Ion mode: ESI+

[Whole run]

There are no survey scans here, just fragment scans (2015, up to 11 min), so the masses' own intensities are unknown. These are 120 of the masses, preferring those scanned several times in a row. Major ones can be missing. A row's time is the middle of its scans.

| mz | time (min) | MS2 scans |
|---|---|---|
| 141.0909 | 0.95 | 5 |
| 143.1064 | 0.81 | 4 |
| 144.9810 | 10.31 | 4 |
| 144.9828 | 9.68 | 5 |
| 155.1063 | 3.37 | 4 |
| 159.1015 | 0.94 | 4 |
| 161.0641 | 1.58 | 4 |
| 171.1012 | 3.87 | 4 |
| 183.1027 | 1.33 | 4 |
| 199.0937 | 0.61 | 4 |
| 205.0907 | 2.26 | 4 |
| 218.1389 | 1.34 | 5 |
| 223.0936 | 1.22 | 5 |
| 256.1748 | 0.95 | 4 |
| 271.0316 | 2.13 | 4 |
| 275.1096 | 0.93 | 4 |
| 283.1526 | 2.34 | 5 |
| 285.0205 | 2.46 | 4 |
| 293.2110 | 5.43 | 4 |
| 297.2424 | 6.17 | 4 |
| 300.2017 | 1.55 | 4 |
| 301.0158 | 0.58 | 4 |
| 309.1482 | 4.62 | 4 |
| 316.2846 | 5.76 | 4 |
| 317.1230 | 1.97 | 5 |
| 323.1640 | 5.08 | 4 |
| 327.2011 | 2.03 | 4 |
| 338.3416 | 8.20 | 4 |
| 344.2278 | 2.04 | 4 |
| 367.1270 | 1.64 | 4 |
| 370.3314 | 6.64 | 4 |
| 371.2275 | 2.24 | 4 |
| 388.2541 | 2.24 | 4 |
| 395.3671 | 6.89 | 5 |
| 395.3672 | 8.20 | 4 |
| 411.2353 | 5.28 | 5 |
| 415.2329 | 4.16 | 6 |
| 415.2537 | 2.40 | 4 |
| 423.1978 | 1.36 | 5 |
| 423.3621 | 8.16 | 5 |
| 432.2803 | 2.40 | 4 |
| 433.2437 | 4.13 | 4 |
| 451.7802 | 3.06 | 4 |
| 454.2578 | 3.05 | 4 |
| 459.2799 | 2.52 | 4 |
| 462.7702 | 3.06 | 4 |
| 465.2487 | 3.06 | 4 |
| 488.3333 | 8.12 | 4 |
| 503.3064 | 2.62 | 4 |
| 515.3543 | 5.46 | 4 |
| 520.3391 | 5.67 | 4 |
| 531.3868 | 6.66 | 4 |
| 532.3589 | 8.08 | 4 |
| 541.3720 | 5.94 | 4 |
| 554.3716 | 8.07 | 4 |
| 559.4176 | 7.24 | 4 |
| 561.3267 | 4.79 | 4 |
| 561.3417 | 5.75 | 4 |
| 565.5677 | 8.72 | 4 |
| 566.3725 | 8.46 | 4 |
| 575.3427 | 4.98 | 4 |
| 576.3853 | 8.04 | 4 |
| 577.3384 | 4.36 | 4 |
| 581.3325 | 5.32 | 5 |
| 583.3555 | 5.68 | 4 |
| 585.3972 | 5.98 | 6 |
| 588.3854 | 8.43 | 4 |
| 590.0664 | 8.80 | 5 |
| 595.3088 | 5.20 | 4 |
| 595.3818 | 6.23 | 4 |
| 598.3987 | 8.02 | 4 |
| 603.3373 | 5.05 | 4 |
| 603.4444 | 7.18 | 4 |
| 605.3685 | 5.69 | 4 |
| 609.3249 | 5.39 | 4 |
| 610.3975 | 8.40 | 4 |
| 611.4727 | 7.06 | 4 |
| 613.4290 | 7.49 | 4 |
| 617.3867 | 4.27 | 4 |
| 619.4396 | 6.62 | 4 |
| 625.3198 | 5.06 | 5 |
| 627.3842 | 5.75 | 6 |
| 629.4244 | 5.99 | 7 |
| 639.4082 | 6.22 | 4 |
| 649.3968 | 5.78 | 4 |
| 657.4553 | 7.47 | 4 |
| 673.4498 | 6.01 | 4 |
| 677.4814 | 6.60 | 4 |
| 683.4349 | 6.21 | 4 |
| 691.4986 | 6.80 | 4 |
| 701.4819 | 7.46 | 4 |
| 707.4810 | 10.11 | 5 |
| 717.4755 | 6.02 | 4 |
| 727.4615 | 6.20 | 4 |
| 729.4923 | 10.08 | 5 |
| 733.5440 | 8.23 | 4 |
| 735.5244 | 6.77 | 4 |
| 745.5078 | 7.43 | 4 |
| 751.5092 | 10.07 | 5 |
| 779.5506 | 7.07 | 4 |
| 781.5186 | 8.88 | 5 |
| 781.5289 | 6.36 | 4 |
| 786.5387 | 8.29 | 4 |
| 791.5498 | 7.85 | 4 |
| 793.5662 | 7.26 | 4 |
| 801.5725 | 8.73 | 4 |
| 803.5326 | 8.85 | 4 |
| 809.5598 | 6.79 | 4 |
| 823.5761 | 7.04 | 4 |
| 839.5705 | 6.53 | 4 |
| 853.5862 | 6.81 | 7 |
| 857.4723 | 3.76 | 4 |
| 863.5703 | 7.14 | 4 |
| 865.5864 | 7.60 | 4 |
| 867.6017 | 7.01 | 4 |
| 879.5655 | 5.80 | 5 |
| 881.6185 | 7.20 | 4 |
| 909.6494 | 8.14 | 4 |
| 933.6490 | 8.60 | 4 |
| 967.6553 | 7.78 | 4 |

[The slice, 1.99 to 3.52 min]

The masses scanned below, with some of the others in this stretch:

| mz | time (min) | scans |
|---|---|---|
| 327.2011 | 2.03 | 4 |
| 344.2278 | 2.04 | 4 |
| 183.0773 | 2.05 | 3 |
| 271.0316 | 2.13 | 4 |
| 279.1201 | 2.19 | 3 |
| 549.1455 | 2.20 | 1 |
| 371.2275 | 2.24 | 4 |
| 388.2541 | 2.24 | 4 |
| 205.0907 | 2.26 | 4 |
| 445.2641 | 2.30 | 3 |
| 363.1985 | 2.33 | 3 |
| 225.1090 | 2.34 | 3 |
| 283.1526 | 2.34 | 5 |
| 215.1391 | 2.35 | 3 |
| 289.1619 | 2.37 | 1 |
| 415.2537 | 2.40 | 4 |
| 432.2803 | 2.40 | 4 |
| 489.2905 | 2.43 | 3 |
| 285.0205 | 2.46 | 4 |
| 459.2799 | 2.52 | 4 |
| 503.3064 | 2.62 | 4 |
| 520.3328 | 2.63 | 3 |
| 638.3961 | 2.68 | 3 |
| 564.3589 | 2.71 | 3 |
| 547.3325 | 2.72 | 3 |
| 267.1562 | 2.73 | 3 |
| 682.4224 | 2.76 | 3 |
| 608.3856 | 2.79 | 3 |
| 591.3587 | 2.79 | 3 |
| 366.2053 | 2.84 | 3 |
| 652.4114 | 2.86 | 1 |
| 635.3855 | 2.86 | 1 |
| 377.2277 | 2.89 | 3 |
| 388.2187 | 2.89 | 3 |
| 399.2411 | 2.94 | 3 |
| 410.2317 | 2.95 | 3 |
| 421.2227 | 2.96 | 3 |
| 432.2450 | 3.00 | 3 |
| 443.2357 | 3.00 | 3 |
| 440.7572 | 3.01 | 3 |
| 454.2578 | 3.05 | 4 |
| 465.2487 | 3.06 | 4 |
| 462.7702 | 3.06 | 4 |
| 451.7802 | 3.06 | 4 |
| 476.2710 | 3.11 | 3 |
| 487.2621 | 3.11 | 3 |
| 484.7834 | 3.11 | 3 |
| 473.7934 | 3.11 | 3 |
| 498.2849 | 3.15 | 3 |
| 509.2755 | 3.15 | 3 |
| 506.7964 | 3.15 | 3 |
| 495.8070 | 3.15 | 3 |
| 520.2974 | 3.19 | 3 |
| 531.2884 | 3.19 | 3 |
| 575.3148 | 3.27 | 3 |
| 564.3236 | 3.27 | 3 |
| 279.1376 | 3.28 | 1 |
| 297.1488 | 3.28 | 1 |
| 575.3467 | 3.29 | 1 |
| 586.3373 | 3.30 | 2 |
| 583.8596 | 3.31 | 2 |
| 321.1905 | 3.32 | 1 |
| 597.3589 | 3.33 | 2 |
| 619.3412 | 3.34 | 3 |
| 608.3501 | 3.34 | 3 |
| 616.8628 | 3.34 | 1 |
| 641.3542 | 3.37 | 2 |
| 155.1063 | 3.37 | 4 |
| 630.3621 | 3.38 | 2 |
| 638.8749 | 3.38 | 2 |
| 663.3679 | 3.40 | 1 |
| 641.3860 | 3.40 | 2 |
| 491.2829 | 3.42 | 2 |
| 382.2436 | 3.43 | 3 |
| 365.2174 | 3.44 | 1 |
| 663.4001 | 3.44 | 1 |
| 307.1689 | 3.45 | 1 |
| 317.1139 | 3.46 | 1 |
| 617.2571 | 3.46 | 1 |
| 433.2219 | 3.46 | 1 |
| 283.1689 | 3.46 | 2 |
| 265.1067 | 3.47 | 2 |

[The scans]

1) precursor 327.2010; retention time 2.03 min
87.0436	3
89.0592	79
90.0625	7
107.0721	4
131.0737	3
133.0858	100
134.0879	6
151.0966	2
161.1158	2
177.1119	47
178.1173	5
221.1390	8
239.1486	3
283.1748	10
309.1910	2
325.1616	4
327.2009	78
Ion formula C14H31O8+; adduct and structure open.
Peak formulas, by exact mass: 89.0592 C4H9O2+; 133.0858 C6H13O3+; 177.1119 C8H17O4+; 221.1390 C10H21O5+; 283.1748 C12H27O7+ loss of C2H4O; 327.2009 precursor

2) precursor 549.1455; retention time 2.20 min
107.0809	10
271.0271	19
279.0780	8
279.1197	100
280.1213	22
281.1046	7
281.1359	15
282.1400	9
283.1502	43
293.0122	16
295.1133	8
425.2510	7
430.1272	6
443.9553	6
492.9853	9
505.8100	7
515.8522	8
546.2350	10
Small ions: 107.0809 C3H11N2O2+. No confident formula. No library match.

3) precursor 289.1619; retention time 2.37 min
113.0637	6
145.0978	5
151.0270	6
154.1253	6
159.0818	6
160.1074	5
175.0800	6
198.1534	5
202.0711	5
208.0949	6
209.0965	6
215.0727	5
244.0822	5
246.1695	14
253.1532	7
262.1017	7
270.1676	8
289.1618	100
Small ions: 160.1074 C6H14N3O2+. No confident formula. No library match.

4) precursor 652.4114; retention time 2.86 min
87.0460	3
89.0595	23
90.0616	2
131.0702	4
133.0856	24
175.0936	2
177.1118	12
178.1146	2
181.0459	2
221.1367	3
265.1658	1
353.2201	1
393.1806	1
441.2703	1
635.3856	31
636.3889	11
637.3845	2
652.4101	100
[M+NH4]+ of C28H58O15. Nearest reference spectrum HO-PEG14-OH, OCCOCCOCCOCCOCCOCCOCCOCCOCCOCCOCCOCCOCCOCCO; the fit is partial, so an isomer is as likely.
Peak formulas, by exact mass: 89.0595 C4H9O2+; 131.0702 C6H11O3+; 133.0856 C6H13O3+; 177.1118 C8H17O4+; 635.3856 C28H59O15+ loss of NH3; 652.4101 precursor

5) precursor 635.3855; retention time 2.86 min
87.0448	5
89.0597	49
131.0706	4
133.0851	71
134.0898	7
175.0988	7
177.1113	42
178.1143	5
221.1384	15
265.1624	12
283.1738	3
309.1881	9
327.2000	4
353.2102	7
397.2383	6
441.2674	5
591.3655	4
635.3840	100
Comes out with scan 4, and together they fit one molecule, C28H58O15, as [M+NH4]+ there and [M+H]+ here. Tentatively HO-PEG14-OH, OCCOCCOCCOCCOCCOCCOCCOCCOCCOCCOCCOCCOCCOCCO (C28H58O15, [M+H]+). Likely class: Organooxygen compounds.
Peak formulas, by exact mass: 87.0448 C4H7O2+; 89.0597 C4H9O2+; 131.0706 C6H11O3+; 133.0851 C6H13O3+; 177.1113 C8H17O4+; 221.1384 C10H21O5+; 283.1738 C12H27O7+; 327.2000 C14H31O8+; 441.2674 C20H41O10+; 635.3840 precursor
Ranked candidates for C28H58O15 [M+H]+: 0.67 HO-PEG14-OH, OCCOCCOCCOCCOCCOCCOCCOCCOCCOCCOCCOCCOCCOCCO; 0.33 something else

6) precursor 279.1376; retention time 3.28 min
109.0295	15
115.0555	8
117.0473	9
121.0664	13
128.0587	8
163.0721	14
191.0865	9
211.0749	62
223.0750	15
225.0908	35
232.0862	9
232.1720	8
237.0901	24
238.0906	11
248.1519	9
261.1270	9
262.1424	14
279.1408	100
Mass differences fit H2O to 261.1270, C3H6 to 237.0901, C4H8 to 223.0750, C5H8 to 211.0749. Ranked ion formulas (unconfirmed): C19H19O2+ 0.78; C11H23N2O4S+ 0.14. If C19H19O2+: assigned ions: 261.1270 C19H17O+, 237.0901 C16H13O2+, 225.0908 C15H13O2+, 223.0750 C15H11O2+, 211.0749 C14H11O2+. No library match.

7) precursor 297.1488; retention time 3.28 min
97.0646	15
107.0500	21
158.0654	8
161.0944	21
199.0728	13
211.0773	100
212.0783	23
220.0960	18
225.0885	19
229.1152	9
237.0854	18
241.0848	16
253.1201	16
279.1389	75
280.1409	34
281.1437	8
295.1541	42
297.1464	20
Ion formula C19H21O3+; adduct and structure open. A better scan would help confirm this.

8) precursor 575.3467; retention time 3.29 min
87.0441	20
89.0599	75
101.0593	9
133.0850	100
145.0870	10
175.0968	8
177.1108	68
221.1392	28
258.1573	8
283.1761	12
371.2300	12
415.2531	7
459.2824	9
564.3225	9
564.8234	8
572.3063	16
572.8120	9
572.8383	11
Small ions: 89.0599 C4H9O2+, 87.0441 C4H7O2+. Often a marker: 89.0599 (polyethylene glycol unit); isomers are possible. No confident formula. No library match.

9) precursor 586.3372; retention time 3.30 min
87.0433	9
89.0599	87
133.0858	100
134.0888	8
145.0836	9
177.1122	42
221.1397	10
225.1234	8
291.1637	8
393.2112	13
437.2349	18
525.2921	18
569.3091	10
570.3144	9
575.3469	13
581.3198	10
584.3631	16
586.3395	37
Mass differences fit NH3 to 569.3091. Small ions: 133.0858 C6H13O3+, 89.0599 C4H9O2+, 87.0433 C4H7O2+. Often a marker: 133.0858 (polyethylene glycol unit), 89.0599 (polyethylene glycol unit); isomers are possible. No confident formula. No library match.

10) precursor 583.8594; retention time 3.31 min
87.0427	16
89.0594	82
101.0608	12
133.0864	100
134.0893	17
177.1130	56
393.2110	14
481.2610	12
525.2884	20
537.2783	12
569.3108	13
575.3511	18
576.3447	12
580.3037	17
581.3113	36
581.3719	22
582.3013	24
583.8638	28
Small ions: 133.0864 C6H13O3+, 89.0594 C4H9O2+. Often a marker: 133.0864 (polyethylene glycol unit), 89.0594 (polyethylene glycol unit); isomers are possible. No confident formula. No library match.

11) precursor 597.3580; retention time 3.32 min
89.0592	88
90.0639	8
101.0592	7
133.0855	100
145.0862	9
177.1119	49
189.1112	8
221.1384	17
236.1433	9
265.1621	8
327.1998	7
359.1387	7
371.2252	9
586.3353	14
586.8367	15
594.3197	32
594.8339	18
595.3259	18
Small ions: 145.0862 C7H13O3+, 89.0592 C4H9O2+. Often a marker: 89.0592 (polyethylene glycol unit); isomers are possible. No confident formula. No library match.

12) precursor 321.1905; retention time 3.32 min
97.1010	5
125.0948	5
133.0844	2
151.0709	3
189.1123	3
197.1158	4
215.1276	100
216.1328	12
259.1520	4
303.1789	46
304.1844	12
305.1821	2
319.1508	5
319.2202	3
Ion formula probably C15H29O7+. This ion alone may not settle the call.
Peak formulas, by exact mass: 97.1010 C7H13+; 215.1276 C11H19O4+; 303.1789 C15H27O6+ loss of H2O

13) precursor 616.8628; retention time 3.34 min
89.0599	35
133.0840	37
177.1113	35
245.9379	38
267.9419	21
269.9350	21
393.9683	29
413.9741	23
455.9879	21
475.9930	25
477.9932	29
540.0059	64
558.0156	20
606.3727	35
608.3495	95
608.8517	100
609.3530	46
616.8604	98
Likely inorganic or metal-containing ion. A better scan would help confirm this.

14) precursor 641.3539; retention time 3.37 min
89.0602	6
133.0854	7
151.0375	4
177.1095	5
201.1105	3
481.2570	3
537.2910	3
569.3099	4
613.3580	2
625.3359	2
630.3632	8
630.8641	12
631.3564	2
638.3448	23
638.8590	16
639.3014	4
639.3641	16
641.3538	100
Small ions: 89.0602 C4H9O2+. Often a marker: 89.0602 (polyethylene glycol unit); isomers are possible. No confident formula. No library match.

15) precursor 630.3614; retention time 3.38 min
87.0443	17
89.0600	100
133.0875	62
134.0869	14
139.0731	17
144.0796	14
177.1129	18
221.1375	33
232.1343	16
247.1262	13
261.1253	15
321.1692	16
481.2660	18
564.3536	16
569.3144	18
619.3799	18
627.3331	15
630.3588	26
Ion formula probably C33H53NNaO9+.
Peak formulas, by exact mass: 87.0443 C4H7O2+; 139.0731 C6H12NaO2+; 144.0796 C10H10N+; 261.1253 C17H18NaO+; 321.1692 C18H25O5+; 564.3536 C31H50NO8+ loss of C2H3NaO; 630.3588 precursor

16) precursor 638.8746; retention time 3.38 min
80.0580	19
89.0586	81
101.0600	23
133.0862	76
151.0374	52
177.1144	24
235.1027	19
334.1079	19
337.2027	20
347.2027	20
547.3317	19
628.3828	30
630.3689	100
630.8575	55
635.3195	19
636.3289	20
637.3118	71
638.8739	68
Small ions: 133.0862 C6H13O3+, 101.0600 C5H9O2+. Often a marker: 133.0862 (polyethylene glycol unit); isomers are possible. No confident formula. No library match.

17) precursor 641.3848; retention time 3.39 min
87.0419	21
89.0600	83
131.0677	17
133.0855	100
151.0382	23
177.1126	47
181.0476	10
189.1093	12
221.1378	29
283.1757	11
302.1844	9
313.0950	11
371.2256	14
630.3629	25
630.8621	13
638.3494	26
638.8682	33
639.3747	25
Small ions: 133.0855 C6H13O3+, 89.0600 C4H9O2+. Often a marker: 133.0855 (polyethylene glycol unit), 89.0600 (polyethylene glycol unit); isomers are possible. No confident formula. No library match.

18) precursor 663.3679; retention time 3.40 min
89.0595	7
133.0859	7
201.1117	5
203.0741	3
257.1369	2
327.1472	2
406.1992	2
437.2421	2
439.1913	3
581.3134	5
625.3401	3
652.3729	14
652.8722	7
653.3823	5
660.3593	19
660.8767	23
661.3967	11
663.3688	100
Ion formula probably C34H56NaO11+. This ion alone may not settle the call.

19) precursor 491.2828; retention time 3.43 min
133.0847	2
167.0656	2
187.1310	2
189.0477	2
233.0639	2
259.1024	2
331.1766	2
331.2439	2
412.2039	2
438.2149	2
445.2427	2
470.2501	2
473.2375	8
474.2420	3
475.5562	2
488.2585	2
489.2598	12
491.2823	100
No confident formula. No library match.

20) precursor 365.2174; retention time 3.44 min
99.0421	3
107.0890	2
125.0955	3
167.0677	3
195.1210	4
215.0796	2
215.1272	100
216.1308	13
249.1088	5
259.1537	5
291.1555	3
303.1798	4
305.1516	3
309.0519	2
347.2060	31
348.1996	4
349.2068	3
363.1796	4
Ion formula probably C17H33O8+. This ion alone may not settle the call.
Peak formulas, by exact mass: 215.1272 C11H19O4+; 259.1537 C13H23O5+; 347.2060 C17H31O7+ loss of H2O

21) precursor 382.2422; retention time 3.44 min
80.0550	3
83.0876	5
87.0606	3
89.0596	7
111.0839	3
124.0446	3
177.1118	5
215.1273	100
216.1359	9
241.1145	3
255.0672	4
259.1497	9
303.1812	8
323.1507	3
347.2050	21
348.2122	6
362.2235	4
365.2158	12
Likely formula C17H32O8 ([M+NH4]+, ion C17H36NO8+). Some main peaks are unassigned, so the spectrum may be mixed.

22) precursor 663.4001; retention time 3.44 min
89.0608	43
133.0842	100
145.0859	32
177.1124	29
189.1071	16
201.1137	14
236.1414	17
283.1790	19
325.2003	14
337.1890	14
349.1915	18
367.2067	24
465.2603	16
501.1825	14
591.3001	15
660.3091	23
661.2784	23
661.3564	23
Ion formula probably C30H63O13S+. A better scan would help confirm this.

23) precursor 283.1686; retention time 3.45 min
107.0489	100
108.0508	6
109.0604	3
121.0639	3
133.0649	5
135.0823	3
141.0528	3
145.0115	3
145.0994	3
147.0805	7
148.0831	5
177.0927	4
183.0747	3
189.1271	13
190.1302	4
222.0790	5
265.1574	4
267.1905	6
Ion formula C19H23O2+; adduct and structure open. A better scan would help confirm this.
Peak formulas, by exact mass: 107.0489 C7H7O+; 133.0649 C9H9O+; 147.0805 C10H11O+; 189.1271 C13H17O+ loss of C6H6O

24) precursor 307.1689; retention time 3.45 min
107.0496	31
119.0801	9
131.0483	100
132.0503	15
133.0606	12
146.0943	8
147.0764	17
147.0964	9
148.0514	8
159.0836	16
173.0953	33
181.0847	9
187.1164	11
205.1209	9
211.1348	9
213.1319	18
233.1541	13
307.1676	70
Ion formula probably C21H23O2+.
Peak formulas, by exact mass: 107.0496 C7H7O+; 131.0483 C9H7O+; 173.0953 C12H13O+; 307.1676 precursor

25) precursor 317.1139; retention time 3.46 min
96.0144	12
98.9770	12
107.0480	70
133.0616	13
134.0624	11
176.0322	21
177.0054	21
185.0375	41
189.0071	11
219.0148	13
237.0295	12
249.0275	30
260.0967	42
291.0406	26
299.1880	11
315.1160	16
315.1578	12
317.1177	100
No confident formula. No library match.

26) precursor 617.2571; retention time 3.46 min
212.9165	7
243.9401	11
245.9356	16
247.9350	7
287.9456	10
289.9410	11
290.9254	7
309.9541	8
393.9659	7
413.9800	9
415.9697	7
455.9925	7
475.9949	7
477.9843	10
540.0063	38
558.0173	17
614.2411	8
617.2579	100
Ion formula probably C30H42NaO12+. A better scan would help confirm this. Some main peaks are unassigned, so the spectrum may be mixed.

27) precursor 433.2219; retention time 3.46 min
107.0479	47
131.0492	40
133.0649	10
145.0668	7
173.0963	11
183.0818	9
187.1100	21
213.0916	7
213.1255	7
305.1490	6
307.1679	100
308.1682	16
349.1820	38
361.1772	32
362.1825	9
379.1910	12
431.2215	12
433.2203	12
Likely formula C24H32O7 ([M+H]+, ion C24H33O7+). A better scan would help confirm this.
Peak formulas, by exact mass: 131.0492 C9H7O+; 133.0649 C9H9O+; 173.0963 C12H13O+; 213.0916 C14H13O2+; 307.1679 C21H23O2+; 379.1910 C24H27O4+ loss of 3 H2O; 433.2203 precursor

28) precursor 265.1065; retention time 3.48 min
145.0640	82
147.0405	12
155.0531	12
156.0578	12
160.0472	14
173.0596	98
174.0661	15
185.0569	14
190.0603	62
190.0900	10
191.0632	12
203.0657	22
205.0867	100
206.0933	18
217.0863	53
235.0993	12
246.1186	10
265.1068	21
Ion formula C14H17O5+; adduct and structure open. A better scan would help confirm this.

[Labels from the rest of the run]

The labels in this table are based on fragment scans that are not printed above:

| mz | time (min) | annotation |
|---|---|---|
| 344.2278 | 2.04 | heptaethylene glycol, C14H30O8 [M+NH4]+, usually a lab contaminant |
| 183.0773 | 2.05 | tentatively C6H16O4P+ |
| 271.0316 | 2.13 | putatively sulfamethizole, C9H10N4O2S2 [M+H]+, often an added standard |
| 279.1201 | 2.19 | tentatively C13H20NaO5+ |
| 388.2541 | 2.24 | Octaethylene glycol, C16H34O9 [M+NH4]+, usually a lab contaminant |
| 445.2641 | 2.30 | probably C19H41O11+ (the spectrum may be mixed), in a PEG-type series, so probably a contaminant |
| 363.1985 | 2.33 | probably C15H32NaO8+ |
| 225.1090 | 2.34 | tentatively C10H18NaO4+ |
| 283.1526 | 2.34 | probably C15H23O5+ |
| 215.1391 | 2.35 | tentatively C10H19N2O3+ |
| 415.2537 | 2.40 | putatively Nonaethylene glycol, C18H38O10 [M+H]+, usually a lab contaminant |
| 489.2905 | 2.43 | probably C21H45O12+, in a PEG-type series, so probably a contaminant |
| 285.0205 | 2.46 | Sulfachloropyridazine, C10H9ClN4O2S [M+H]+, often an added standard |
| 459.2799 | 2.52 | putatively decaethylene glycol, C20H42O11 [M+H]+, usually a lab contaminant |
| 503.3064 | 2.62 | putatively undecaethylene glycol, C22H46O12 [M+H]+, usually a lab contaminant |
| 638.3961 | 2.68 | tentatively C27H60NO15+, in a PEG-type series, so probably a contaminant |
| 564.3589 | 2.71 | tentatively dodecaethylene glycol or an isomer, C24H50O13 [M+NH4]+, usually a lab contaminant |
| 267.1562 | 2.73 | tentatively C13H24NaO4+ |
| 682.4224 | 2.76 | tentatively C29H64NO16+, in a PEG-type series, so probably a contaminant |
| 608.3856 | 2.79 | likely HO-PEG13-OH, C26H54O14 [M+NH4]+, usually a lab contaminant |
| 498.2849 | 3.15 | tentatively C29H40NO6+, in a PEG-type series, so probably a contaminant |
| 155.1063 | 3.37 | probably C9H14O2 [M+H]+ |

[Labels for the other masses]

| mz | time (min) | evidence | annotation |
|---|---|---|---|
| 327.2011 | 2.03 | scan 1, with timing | probably [M+H]+ of the molecule that gives 344.2278 (heptaethylene glycol), usually a lab contaminant |
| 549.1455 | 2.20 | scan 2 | not assigned |
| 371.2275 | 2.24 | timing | probably [M+H]+ of the molecule that gives 388.2541 (Octaethylene glycol), usually a lab contaminant |
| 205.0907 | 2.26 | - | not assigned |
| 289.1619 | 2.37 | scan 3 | not assigned |
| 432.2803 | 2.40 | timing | probably [M+NH4]+ of the molecule that gives 415.2537 (putatively Nonaethylene glycol), usually a lab contaminant |
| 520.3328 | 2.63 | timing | probably [M+NH4]+ of the molecule that gives 503.3064 (putatively undecaethylene glycol), usually a lab contaminant |
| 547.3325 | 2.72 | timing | probably [M+H]+ of the molecule that gives 564.3589 (tentatively dodecaethylene glycol or an isomer), usually a lab contaminant |
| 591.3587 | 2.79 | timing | probably [M+H]+ of the molecule that gives 608.3856 (likely HO-PEG13-OH), usually a lab contaminant |
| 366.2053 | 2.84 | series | probably a PEG-type polymer or detergent, in a series 44.026 Da apart in neutral mass |
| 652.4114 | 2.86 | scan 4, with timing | probably [M+NH4]+ of the molecule that gives 635.3855 (tentatively HO-PEG14-OH), usually a lab contaminant |
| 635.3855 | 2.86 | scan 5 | tentatively HO-PEG14-OH, C28H58O15 [M+H]+, usually a lab contaminant |
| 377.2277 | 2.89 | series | probably a PEG-type polymer or detergent, in a series 44.026 Da apart in neutral mass |
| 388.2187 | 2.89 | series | probably a PEG-type polymer or detergent, in a series 44.026 Da apart in neutral mass |
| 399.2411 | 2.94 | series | probably a PEG-type polymer or detergent, in a series 44.026 Da apart in neutral mass |
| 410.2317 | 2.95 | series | probably a PEG-type polymer or detergent, in a series 44.026 Da apart in neutral mass |
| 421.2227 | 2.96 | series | probably a PEG-type polymer or detergent, in a series 44.026 Da apart in neutral mass |
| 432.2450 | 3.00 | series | probably a PEG-type polymer or detergent, in a series 44.026 Da apart in neutral mass |
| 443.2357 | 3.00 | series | probably a PEG-type polymer or detergent, in a series 44.026 Da apart in neutral mass |
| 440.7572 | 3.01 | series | probably a PEG-type polymer or detergent, in a series 44.026 Da apart in neutral mass |
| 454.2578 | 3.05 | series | probably a PEG-type polymer or detergent, in a series 44.026 Da apart in neutral mass |
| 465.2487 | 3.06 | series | probably a PEG-type polymer or detergent, in a series 44.026 Da apart in neutral mass |
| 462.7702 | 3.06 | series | probably a PEG-type polymer or detergent, in a series 44.026 Da apart in neutral mass |
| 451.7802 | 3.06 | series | probably a PEG-type polymer or detergent, in a series 44.026 Da apart in neutral mass |
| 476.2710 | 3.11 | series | probably a PEG-type polymer or detergent, in a series 44.026 Da apart in neutral mass |
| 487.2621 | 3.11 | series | probably a PEG-type polymer or detergent, in a series 44.026 Da apart in neutral mass |
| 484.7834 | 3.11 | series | probably a PEG-type polymer or detergent, in a series 44.026 Da apart in neutral mass |
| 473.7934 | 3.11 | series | probably a PEG-type polymer or detergent, in a series 44.026 Da apart in neutral mass |
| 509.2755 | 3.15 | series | probably a PEG-type polymer or detergent, in a series 44.026 Da apart in neutral mass |
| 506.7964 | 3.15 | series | probably a PEG-type polymer or detergent, in a series 44.026 Da apart in neutral mass |
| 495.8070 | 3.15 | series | probably a PEG-type polymer or detergent, in a series 44.026 Da apart in neutral mass |
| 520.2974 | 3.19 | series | probably a PEG-type polymer or detergent, in a series 44.026 Da apart in neutral mass |
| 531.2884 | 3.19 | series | probably a PEG-type polymer or detergent, in a series 44.026 Da apart in neutral mass |
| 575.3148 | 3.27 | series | probably a PEG-type polymer or detergent, in a series 44.026 Da apart in neutral mass |
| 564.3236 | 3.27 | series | probably a PEG-type polymer or detergent, in a series 44.026 Da apart in neutral mass |
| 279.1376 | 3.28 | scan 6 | not assigned |
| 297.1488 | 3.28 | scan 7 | probably C19H21O3+ |
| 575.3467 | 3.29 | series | probably a PEG-type polymer or detergent, in a series 44.026 Da apart in neutral mass |
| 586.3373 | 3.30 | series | probably a PEG-type polymer or detergent, in a series 44.026 Da apart in neutral mass |
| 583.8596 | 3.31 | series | probably a PEG-type polymer or detergent, in a series 44.026 Da apart in neutral mass |
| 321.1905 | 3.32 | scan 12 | tentatively C15H29O7+, in a PEG-type series, so probably a contaminant |
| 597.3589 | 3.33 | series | probably a PEG-type polymer or detergent, in a series 44.026 Da apart in neutral mass |
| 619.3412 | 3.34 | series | probably a PEG-type polymer or detergent, in a series 44.026 Da apart in neutral mass |
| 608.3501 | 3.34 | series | probably a PEG-type polymer or detergent, in a series 44.026 Da apart in neutral mass |
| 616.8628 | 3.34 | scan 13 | probably an inorganic or metal-containing ion, in a PEG-type series, so probably a contaminant |
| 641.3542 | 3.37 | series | probably a PEG-type polymer or detergent, in a series 44.026 Da apart in neutral mass |
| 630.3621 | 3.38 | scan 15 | tentatively C33H53NNaO9+, in a PEG-type series, so probably a contaminant |
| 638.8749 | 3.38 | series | probably a PEG-type polymer or detergent, in a series 44.026 Da apart in neutral mass |
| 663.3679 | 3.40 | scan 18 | tentatively C34H56NaO11+, in a PEG-type series, so probably a contaminant |
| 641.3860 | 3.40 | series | probably a PEG-type polymer or detergent, in a series 44.026 Da apart in neutral mass |
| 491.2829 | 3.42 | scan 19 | not assigned |
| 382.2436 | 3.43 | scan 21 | probably C17H32O8 [M+NH4]+ (the spectrum may be mixed), in a PEG-type series, so probably a contaminant |
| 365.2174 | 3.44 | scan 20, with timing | probably [M+H]+ of the molecule that gives 382.2436 (C17H32O8), in a PEG-type series, so probably a contaminant |
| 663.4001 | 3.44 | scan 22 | tentatively C30H63O13S+ |
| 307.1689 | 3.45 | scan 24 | tentatively C21H23O2+ |
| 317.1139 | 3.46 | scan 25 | not assigned |
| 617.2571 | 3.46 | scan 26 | tentatively C30H42NaO12+ (the spectrum may be mixed) |
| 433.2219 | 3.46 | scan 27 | probably C24H32O7 [M+H]+ |
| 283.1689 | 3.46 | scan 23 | probably C19H23O2+ |
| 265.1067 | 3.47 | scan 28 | probably C14H17O5+ |

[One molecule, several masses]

- At 2.04 min, 2 masses probably come from one molecule, heptaethylene glycol (C14H30O8), usually a lab contaminant: 344.2278 [M+NH4]+ and 327.2011 [M+H]+.
- At 2.24 min, 2 masses probably come from one molecule, Octaethylene glycol (C16H34O9), usually a lab contaminant: 388.2541 [M+NH4]+ and 371.2275 [M+H]+.
- At 2.40 min, 2 masses probably come from one molecule, putatively Nonaethylene glycol (C18H38O10), usually a lab contaminant: 415.2537 [M+H]+ and 432.2803 [M+NH4]+.
- At 2.62 min, 2 masses probably come from one molecule, putatively undecaethylene glycol (C22H46O12), usually a lab contaminant: 503.3064 [M+H]+ and 520.3328 [M+NH4]+.
- At 2.71 min, 2 masses probably come from one molecule, tentatively dodecaethylene glycol or an isomer (C24H50O13), usually a lab contaminant: 564.3589 [M+NH4]+ and 547.3325 [M+H]+.
- At 2.79 min, 2 masses probably come from one molecule, likely HO-PEG13-OH (C26H54O14), usually a lab contaminant: 608.3856 [M+NH4]+ and 591.3587 [M+H]+.
- At 2.86 min, 2 masses probably come from one molecule, tentatively HO-PEG14-OH (C28H58O15), usually a lab contaminant: 635.3855 [M+H]+ and 652.4114 [M+NH4]+.
- At 3.43 min, 2 masses probably come from one molecule, C17H32O8, in a PEG-type series, so probably a contaminant: 382.2436 [M+NH4]+ and 365.2174 [M+H]+.